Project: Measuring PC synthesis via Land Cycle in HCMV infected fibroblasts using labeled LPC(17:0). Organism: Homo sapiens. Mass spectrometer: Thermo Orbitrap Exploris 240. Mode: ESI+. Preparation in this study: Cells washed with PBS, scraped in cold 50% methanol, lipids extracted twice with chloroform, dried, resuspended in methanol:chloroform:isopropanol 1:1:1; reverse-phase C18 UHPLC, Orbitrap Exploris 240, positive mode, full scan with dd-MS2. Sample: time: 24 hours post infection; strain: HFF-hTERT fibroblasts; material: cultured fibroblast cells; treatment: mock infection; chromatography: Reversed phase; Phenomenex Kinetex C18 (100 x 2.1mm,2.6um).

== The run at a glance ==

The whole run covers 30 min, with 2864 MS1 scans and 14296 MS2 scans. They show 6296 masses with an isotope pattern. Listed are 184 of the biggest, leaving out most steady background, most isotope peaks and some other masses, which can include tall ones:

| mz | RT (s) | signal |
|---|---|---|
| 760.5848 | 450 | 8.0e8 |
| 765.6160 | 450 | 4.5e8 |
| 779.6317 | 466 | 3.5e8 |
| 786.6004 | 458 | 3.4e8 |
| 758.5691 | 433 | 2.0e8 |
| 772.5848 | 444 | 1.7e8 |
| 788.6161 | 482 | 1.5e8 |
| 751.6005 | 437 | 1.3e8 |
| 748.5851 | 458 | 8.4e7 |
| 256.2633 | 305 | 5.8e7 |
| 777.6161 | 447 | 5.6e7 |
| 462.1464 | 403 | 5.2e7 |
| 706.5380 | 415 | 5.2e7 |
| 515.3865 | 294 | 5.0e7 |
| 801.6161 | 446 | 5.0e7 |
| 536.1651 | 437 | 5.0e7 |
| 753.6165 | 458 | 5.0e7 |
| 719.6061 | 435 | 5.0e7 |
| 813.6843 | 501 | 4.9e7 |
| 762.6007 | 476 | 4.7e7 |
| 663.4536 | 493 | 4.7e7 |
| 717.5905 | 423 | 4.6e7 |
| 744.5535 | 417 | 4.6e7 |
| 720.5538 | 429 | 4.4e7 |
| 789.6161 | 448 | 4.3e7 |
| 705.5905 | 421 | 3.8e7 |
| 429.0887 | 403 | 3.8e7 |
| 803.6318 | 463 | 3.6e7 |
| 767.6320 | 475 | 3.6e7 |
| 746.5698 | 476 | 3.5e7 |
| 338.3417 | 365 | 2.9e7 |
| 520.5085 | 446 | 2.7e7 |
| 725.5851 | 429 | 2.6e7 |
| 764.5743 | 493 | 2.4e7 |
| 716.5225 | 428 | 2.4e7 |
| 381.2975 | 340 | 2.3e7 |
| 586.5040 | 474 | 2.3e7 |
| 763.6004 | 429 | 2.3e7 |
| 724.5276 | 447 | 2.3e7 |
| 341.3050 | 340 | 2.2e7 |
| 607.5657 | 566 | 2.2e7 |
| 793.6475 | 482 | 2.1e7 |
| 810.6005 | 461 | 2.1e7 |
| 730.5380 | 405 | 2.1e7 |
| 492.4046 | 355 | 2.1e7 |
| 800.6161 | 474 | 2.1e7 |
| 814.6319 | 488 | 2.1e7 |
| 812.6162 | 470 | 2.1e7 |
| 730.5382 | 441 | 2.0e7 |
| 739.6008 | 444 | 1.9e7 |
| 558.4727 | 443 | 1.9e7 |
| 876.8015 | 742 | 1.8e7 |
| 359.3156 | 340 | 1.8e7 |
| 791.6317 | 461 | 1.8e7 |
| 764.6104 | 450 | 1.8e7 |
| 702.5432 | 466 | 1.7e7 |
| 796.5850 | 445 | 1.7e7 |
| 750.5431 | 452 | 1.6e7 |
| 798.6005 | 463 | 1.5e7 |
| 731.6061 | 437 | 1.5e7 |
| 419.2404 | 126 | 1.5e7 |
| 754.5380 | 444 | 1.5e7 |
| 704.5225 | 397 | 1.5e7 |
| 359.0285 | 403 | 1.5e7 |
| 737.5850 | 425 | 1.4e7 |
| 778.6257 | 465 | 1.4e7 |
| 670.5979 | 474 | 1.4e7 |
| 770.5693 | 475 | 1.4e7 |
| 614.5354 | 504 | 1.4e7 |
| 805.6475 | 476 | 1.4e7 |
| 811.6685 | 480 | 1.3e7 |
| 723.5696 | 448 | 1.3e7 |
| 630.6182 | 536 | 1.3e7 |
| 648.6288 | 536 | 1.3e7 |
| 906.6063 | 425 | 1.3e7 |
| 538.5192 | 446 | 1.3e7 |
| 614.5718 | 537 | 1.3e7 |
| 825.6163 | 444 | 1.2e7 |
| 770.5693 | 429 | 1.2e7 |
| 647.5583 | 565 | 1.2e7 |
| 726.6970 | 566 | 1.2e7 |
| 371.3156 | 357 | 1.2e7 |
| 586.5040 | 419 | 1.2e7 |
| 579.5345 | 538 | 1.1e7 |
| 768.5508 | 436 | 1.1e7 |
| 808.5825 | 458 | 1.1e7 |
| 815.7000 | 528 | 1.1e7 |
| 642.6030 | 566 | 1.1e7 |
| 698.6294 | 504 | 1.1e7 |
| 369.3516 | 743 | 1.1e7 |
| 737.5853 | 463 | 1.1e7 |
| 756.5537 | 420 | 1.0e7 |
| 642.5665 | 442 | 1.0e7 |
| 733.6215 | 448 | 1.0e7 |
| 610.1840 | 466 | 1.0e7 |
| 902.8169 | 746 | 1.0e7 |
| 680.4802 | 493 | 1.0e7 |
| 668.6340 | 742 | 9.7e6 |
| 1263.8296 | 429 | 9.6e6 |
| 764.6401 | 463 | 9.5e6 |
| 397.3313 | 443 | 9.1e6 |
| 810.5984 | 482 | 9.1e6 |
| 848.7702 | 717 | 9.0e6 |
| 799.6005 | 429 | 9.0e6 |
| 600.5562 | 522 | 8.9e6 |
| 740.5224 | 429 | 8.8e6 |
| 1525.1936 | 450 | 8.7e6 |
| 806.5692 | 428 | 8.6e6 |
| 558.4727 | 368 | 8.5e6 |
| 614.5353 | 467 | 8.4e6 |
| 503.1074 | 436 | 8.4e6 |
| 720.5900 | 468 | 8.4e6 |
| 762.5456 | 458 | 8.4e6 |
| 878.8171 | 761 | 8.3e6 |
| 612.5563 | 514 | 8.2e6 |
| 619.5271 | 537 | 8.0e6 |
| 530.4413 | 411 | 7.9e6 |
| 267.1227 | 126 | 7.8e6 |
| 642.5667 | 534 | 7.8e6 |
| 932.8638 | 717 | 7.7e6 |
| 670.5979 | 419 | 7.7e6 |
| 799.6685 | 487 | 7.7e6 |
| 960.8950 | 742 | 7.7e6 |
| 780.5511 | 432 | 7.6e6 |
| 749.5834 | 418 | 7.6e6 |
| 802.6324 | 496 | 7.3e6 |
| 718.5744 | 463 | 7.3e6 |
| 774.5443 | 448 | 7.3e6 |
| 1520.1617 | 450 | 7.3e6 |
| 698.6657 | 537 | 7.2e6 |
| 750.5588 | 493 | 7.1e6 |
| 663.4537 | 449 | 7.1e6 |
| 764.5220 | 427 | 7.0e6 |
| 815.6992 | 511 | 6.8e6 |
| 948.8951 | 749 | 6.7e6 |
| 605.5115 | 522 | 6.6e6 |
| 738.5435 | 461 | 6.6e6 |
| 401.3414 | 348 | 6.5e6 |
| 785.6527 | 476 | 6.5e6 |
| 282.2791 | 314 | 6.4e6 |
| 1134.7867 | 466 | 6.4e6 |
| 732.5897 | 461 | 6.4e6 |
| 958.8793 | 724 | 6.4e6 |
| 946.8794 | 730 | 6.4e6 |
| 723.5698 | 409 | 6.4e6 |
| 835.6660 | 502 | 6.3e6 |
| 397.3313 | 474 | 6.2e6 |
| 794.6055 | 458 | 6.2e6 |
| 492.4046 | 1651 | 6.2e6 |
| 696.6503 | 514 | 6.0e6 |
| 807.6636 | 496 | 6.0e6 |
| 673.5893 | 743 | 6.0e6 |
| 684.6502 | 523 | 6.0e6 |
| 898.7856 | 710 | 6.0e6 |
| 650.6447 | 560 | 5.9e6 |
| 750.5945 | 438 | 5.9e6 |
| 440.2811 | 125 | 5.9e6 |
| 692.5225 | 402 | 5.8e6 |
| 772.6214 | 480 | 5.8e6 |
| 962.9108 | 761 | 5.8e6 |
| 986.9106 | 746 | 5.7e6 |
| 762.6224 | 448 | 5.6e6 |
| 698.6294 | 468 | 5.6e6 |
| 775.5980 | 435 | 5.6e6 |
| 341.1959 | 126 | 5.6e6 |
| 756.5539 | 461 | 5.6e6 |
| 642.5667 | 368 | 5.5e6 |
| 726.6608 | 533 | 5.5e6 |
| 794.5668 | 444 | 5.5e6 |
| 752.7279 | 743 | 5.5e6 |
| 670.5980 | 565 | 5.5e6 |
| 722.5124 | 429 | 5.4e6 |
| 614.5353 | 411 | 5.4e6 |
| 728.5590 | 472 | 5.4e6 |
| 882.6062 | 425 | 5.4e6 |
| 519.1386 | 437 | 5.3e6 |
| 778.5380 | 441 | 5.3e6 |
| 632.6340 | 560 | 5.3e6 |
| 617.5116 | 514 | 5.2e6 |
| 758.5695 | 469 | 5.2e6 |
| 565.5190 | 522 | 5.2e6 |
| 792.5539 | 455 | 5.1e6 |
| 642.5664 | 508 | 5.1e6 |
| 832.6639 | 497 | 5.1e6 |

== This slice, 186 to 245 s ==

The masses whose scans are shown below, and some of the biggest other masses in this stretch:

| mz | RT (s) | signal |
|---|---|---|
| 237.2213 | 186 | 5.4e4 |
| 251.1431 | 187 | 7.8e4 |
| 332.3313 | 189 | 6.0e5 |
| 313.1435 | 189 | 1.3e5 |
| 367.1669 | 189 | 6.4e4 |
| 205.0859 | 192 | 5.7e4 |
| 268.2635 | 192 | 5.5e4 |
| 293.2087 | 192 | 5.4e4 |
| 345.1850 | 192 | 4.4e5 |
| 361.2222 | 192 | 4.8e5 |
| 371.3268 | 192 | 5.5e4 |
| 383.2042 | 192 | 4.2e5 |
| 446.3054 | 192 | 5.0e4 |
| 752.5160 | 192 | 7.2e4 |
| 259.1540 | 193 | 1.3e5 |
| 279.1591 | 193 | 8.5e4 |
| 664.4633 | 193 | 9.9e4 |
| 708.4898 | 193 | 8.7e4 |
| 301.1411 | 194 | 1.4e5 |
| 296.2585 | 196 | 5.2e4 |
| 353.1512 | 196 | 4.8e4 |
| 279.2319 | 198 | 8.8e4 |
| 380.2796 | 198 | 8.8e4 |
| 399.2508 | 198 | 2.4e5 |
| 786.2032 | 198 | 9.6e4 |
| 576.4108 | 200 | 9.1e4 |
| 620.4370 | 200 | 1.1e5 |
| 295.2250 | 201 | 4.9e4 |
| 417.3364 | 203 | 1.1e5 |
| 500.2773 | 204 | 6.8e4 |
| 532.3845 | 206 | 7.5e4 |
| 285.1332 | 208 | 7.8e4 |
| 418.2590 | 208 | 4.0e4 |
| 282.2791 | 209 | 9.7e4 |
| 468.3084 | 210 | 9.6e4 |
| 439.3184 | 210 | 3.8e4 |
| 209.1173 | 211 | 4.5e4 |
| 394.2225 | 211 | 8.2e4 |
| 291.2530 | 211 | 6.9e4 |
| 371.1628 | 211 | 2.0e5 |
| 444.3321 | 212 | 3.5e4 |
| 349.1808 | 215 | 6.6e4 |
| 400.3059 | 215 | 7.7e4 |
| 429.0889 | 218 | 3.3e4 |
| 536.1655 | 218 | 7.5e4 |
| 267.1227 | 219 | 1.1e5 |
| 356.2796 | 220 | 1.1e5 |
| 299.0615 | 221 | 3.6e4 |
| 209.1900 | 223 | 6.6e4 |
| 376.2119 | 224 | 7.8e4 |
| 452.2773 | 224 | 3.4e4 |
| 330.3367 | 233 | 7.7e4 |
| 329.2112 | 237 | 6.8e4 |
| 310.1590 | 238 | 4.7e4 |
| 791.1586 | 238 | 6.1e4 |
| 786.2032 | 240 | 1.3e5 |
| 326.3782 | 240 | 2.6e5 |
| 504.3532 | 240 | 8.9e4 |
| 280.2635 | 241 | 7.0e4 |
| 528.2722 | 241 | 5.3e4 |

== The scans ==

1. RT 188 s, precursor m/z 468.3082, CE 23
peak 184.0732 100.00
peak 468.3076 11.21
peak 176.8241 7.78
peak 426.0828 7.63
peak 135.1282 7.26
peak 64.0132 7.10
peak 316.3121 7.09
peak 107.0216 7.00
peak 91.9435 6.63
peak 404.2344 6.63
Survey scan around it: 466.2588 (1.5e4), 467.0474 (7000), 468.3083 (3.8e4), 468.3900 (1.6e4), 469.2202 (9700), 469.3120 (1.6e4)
Tentative composition C22H47NO7P+.
Peak formulas, by exact mass: m/z 468.3076 precursor; m/z 184.0732 C5H15NO4P+

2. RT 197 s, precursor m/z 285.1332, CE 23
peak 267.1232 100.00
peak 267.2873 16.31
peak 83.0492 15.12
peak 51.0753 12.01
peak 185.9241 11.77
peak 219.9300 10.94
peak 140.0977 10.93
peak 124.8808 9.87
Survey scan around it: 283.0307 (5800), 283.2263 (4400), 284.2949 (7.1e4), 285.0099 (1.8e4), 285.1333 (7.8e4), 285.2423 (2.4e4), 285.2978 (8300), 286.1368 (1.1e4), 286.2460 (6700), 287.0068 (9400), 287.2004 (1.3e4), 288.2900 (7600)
Tentative composition C14H21O6+.
Peak formulas, by exact mass: m/z 267.1232 C14H19O5+ loss of H2O; m/z 83.0492 C5H7O+

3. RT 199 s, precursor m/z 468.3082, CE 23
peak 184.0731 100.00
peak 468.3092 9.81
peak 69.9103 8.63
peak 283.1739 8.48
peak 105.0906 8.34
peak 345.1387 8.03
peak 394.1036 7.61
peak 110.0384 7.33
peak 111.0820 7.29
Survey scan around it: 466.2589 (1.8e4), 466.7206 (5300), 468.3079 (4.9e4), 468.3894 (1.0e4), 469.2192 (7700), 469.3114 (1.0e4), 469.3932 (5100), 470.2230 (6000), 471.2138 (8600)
Ion formula C22H47NO7P+; adduct and structure open.
Peak formulas, by exact mass: m/z 468.3092 precursor; m/z 184.0731 C5H15NO4P+; m/z 105.0906 C5H13O2+

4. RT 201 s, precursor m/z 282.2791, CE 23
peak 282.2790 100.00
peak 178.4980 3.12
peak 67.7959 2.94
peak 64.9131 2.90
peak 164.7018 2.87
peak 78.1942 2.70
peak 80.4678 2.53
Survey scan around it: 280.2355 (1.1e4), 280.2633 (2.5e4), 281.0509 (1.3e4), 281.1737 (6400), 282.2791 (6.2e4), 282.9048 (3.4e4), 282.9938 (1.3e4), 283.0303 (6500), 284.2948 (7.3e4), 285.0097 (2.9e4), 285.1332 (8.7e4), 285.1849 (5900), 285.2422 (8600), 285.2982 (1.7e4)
Ion formula C18H36NO+; adduct and structure open. This scan alone may not settle the call.

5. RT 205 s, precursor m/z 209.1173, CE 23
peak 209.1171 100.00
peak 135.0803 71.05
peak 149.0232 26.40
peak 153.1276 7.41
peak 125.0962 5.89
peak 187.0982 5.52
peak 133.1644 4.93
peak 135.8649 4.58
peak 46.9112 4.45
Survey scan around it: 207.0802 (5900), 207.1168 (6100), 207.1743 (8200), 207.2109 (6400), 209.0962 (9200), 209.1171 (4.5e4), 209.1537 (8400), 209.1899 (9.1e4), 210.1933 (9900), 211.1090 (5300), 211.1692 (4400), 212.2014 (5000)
Ion formula C12H17O3+; adduct and structure open.
Peak formulas, by exact mass: m/z 209.1171 precursor; m/z 153.1276 C10H17O+ loss of C2O2; m/z 135.0803 C9H11O+ loss of C3H6O2; m/z 125.0962 C8H13O+ loss of C4H4O2

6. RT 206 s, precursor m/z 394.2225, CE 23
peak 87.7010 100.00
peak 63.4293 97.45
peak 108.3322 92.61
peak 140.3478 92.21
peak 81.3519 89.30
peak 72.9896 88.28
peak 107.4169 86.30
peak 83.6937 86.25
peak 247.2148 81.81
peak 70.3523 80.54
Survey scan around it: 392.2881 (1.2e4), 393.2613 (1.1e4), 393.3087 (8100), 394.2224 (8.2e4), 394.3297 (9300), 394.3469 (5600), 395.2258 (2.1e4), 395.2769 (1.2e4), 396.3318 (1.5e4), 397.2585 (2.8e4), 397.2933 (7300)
Tentative composition C21H32NO6+. Another ion of the same compound would help confirm this. Some main peaks are unassigned, so the spectrum may be mixed.

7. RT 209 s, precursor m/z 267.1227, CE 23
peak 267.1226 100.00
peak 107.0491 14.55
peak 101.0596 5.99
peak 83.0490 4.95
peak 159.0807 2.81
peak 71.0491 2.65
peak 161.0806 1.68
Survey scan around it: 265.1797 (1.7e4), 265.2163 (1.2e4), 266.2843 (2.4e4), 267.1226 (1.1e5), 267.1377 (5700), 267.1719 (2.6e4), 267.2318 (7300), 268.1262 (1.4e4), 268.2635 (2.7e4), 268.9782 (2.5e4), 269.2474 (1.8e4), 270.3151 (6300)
Ion formula C14H19O5+; adduct and structure open.
Peak formulas, by exact mass: m/z 267.1226 precursor; m/z 161.0806 C7H13O4+; m/z 159.0807 C11H11O+; m/z 107.0491 C7H7O+; m/z 101.0596 C5H9O2+; m/z 83.0490 C5H7O+; m/z 71.0491 C4H7O+

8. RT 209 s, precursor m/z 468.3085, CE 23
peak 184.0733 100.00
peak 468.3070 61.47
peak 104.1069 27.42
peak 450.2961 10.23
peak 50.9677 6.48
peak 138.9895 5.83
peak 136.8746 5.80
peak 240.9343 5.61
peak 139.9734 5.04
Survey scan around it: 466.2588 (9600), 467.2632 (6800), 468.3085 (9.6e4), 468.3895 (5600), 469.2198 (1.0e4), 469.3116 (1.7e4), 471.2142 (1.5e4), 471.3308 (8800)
lysophosphatidylcholine; LPC 14:0; C22H46NO7P; [M+H]+. The spectrum gives chain length, not branching or attachment site.
Peak formulas, by exact mass: m/z 468.3070 precursor; m/z 184.0733 C5H15NO4P+; m/z 139.9734 CH3NO5P+; m/z 104.1069 C5H14NO+

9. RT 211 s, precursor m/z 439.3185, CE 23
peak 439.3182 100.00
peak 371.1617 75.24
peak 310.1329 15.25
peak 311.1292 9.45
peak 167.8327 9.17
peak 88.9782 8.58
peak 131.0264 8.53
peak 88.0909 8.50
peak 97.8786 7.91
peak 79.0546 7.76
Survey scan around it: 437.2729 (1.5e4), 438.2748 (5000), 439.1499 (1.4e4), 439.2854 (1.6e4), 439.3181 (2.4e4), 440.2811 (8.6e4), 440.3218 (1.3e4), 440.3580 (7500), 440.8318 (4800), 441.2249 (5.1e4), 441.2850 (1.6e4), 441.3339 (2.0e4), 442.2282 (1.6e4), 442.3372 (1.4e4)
Tentative composition C27H44NaO3+. Another ion of the same compound would help confirm this. The spectrum may be mixed.

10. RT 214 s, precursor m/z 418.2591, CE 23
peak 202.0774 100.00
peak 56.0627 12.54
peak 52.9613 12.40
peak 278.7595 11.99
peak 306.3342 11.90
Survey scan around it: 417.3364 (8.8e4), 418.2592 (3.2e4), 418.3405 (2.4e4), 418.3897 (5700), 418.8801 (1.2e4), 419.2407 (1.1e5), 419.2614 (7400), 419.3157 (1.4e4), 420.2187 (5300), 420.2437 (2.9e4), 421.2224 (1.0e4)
Formula candidates: C24H36NO5+, score 0.30. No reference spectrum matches. The spectrum may be mixed.

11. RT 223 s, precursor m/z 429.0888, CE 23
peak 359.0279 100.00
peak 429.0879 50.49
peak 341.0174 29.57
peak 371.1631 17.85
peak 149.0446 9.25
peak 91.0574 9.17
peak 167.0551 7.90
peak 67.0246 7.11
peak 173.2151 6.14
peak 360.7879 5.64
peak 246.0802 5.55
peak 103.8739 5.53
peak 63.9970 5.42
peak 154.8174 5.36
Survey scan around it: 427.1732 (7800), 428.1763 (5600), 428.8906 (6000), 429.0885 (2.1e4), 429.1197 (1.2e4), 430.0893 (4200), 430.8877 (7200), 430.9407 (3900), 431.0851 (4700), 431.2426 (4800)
Reads as siloxane background ion.

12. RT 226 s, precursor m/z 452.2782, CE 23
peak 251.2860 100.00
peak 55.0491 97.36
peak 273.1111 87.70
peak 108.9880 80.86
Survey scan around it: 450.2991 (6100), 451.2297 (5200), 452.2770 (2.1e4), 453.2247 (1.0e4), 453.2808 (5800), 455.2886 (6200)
Tentative composition C21H43NO7P+. This scan alone may not settle the call.

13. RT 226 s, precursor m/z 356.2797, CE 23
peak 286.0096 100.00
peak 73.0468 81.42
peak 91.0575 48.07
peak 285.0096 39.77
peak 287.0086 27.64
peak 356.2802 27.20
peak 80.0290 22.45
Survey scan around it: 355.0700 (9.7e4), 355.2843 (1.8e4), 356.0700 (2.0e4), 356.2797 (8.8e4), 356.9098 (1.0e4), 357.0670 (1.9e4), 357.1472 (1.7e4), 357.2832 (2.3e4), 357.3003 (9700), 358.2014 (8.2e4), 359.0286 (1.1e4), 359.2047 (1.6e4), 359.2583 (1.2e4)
Reads as siloxane background ion.

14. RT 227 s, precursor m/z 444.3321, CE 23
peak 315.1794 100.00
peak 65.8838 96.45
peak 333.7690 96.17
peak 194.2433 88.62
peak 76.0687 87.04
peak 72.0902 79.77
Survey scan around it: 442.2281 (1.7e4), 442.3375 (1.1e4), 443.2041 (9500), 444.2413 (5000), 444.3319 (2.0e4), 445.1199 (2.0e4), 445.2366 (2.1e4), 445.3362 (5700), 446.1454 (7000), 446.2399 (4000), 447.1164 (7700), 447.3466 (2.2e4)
Tentative composition C24H46NO6+. This scan alone may not settle the call. Some main peaks are unassigned, so the spectrum may be mixed.

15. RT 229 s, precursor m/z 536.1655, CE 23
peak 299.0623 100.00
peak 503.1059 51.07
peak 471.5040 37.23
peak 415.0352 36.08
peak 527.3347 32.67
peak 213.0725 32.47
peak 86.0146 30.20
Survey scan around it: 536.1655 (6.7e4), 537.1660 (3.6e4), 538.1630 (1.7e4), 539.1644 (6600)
Reads as siloxane background ion. This scan alone may not settle the call.

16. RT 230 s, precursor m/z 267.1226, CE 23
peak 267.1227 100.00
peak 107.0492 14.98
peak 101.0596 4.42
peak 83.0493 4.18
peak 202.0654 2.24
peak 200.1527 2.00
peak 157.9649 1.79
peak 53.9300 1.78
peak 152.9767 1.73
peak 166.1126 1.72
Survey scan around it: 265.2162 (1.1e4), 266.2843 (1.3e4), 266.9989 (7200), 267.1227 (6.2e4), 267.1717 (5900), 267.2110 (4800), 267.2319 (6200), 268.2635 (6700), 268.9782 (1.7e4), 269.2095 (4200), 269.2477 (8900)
C14H19O5+; most likely C14H18O5 as [M+H]+. No structure assigned. This scan alone may not settle the call.
Peak formulas, by exact mass: m/z 267.1227 precursor; m/z 107.0492 C7H7O+; m/z 101.0596 C5H9O2+; m/z 83.0493 C5H7O+
Candidates for C14H18O5 [M+H]+, with the chance of each: COC1CC(O)C2OC(c3ccccc3)OCC2O1, p=8%; Methyl 4,6-O-benzylidene-3-deoxy-a-glucopyranoside, COC1OC2COC(c3ccccc3)OC2CC1O, p=7%; CC1OC2COC(c3ccccc3)OC2C(O)C1O, p=5%; O=C(CCc1ccc(O)cc1)OCC1(CO)COC1 (in silico), p=4%; [5-(hydroxymethyl)-2-phenyl-1,3-dioxan-5-yl]methyl acetate, CC(=O)OCC1(CO)COC(c2ccccc2)OC1 (in silico), p=3%; not listed, p=73%

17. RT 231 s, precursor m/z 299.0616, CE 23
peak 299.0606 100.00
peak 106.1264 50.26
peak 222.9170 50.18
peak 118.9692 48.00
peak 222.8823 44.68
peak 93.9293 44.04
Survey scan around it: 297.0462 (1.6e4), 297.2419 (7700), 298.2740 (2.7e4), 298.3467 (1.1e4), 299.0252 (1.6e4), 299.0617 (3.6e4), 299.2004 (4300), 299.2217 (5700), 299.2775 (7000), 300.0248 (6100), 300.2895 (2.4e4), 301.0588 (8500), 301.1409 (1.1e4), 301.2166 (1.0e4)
Reads as inorganic or metal-containing ion.

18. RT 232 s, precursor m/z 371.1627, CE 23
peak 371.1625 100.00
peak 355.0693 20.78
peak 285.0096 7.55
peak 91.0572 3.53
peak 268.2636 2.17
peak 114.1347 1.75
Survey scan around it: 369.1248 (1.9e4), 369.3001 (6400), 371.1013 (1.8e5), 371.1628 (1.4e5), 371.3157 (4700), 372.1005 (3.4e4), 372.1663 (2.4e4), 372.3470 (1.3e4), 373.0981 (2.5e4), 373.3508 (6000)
Reads as siloxane background ion. The spectrum may be mixed.

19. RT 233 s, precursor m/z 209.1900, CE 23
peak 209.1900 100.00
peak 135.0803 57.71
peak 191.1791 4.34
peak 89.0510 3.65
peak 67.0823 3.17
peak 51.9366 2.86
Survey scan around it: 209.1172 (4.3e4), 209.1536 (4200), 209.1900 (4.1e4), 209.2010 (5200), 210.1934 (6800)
Ion formula C14H25O+; adduct and structure open. This scan alone may not settle the call. The spectrum may be mixed.

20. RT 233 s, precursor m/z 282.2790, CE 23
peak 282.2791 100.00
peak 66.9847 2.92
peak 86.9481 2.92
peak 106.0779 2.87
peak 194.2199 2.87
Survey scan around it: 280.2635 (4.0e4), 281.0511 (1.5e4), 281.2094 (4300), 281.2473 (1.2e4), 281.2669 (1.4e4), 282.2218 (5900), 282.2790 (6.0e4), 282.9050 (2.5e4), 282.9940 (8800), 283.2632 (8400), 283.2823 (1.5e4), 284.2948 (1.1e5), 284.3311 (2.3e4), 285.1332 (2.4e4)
Tentative composition C18H36NO+.

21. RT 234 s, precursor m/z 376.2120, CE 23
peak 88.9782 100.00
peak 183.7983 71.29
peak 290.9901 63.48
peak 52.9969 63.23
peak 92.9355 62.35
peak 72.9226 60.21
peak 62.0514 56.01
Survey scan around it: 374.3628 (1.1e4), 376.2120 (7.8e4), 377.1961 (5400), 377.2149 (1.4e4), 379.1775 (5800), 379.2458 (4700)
Tentative composition C21H30NO5+. This scan alone may not settle the call. Some main peaks are unassigned, so the spectrum may be mixed.

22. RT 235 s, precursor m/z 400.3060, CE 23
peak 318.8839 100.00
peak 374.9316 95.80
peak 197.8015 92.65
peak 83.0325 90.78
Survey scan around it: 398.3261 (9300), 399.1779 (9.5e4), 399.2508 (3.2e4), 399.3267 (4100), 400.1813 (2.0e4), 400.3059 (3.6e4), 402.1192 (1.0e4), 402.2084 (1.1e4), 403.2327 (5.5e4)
Tentative composition C22H42NO5+. This scan alone may not settle the call.

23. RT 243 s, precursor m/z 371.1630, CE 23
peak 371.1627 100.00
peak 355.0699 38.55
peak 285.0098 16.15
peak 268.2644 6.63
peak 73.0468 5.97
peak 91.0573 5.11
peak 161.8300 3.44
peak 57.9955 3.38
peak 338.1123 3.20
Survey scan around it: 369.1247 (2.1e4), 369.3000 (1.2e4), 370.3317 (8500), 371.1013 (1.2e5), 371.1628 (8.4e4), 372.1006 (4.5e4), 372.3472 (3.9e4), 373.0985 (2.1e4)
Reads as siloxane background ion. The spectrum may be mixed.

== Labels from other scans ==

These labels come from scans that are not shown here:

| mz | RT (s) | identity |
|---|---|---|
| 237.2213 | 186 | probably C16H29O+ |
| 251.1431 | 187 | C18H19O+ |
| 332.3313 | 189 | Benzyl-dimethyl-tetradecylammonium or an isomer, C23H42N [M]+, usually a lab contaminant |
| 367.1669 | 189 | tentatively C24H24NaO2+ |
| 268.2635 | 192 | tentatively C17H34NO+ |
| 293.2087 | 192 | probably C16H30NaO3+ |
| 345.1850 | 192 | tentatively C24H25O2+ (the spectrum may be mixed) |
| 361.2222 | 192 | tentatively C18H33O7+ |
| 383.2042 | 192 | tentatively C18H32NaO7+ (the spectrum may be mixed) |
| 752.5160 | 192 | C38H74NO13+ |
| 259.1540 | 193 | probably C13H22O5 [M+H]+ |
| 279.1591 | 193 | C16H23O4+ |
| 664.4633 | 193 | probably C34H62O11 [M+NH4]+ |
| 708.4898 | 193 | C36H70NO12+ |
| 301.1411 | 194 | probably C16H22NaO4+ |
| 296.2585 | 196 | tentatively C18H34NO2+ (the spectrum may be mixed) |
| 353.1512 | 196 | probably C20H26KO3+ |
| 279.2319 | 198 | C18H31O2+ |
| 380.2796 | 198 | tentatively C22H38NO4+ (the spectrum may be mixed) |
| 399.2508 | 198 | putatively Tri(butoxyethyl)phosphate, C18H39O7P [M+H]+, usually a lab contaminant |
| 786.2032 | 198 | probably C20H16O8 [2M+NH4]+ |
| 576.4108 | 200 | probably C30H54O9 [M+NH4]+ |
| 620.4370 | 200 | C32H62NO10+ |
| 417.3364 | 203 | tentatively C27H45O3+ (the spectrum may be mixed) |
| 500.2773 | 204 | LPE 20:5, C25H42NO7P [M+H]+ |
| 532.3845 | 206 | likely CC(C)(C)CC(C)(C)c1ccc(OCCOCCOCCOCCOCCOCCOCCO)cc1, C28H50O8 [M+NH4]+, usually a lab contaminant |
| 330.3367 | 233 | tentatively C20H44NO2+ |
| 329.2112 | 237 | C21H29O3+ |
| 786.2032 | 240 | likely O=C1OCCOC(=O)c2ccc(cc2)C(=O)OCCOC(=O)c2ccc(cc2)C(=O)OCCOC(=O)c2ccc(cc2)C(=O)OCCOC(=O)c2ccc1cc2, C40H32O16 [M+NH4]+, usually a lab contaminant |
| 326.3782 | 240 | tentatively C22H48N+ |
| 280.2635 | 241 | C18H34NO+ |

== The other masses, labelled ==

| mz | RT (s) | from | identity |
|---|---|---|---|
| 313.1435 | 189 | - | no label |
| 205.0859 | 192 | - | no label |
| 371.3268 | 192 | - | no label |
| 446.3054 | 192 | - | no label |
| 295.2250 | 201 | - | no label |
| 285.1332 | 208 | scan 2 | tentatively C14H21O6+ |
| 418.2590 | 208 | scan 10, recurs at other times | no label (perhaps background, or a peak's tail) |
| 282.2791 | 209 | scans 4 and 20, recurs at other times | probably C18H36NO+ (perhaps background, or a peak's tail) |
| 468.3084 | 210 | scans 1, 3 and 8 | LPC 14:0, C22H46NO7P [M+H]+ |
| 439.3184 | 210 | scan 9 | tentatively C27H44NaO3+ (the spectrum may be mixed) |
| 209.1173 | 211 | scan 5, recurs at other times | C12H17O3+ (perhaps background, or a peak's tail) |
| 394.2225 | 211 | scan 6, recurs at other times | tentatively C21H32NO6+ (the spectrum may be mixed) (perhaps background, or a peak's tail) |
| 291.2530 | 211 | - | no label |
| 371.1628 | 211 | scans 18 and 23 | probably a siloxane background ion |
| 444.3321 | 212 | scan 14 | tentatively C24H46NO6+ (the spectrum may be mixed) |
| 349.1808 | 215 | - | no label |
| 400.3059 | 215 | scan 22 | tentatively C22H42NO5+ |
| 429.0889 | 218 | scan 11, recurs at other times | probably a siloxane background ion (perhaps background, or a peak's tail) |
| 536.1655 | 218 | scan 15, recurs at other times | probably a siloxane background ion (perhaps background, or a peak's tail) |
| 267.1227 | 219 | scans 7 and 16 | probably C14H18O5 [M+H]+ |
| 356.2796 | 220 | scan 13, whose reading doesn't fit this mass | no label |
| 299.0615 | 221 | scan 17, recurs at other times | probably an inorganic or metal-containing ion (perhaps background, or a peak's tail) |
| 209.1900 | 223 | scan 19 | probably C14H25O+ (the spectrum may be mixed) |
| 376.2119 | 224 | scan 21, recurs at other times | tentatively C21H30NO5+ (the spectrum may be mixed) (perhaps background, or a peak's tail) |
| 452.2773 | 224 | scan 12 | tentatively C21H43NO7P+ |
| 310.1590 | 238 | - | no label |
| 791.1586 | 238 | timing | probably [M+Na]+ of the molecule that gives 786.2032 (C40H32O16), usually a lab contaminant |
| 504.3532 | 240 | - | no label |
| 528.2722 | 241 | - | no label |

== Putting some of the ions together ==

- At 240 s, 2 masses probably come from one molecule, likely O=C1OCCOC(=O)c2ccc(cc2)C(=O)OCCOC(=O)c2ccc(cc2)C(=O)OCCOC(=O)c2ccc(cc2)C(=O)OCCOC(=O)c2ccc1cc2 (C40H32O16), usually a lab contaminant: 786.2032 [M+NH4]+ and 791.1586 [M+Na]+.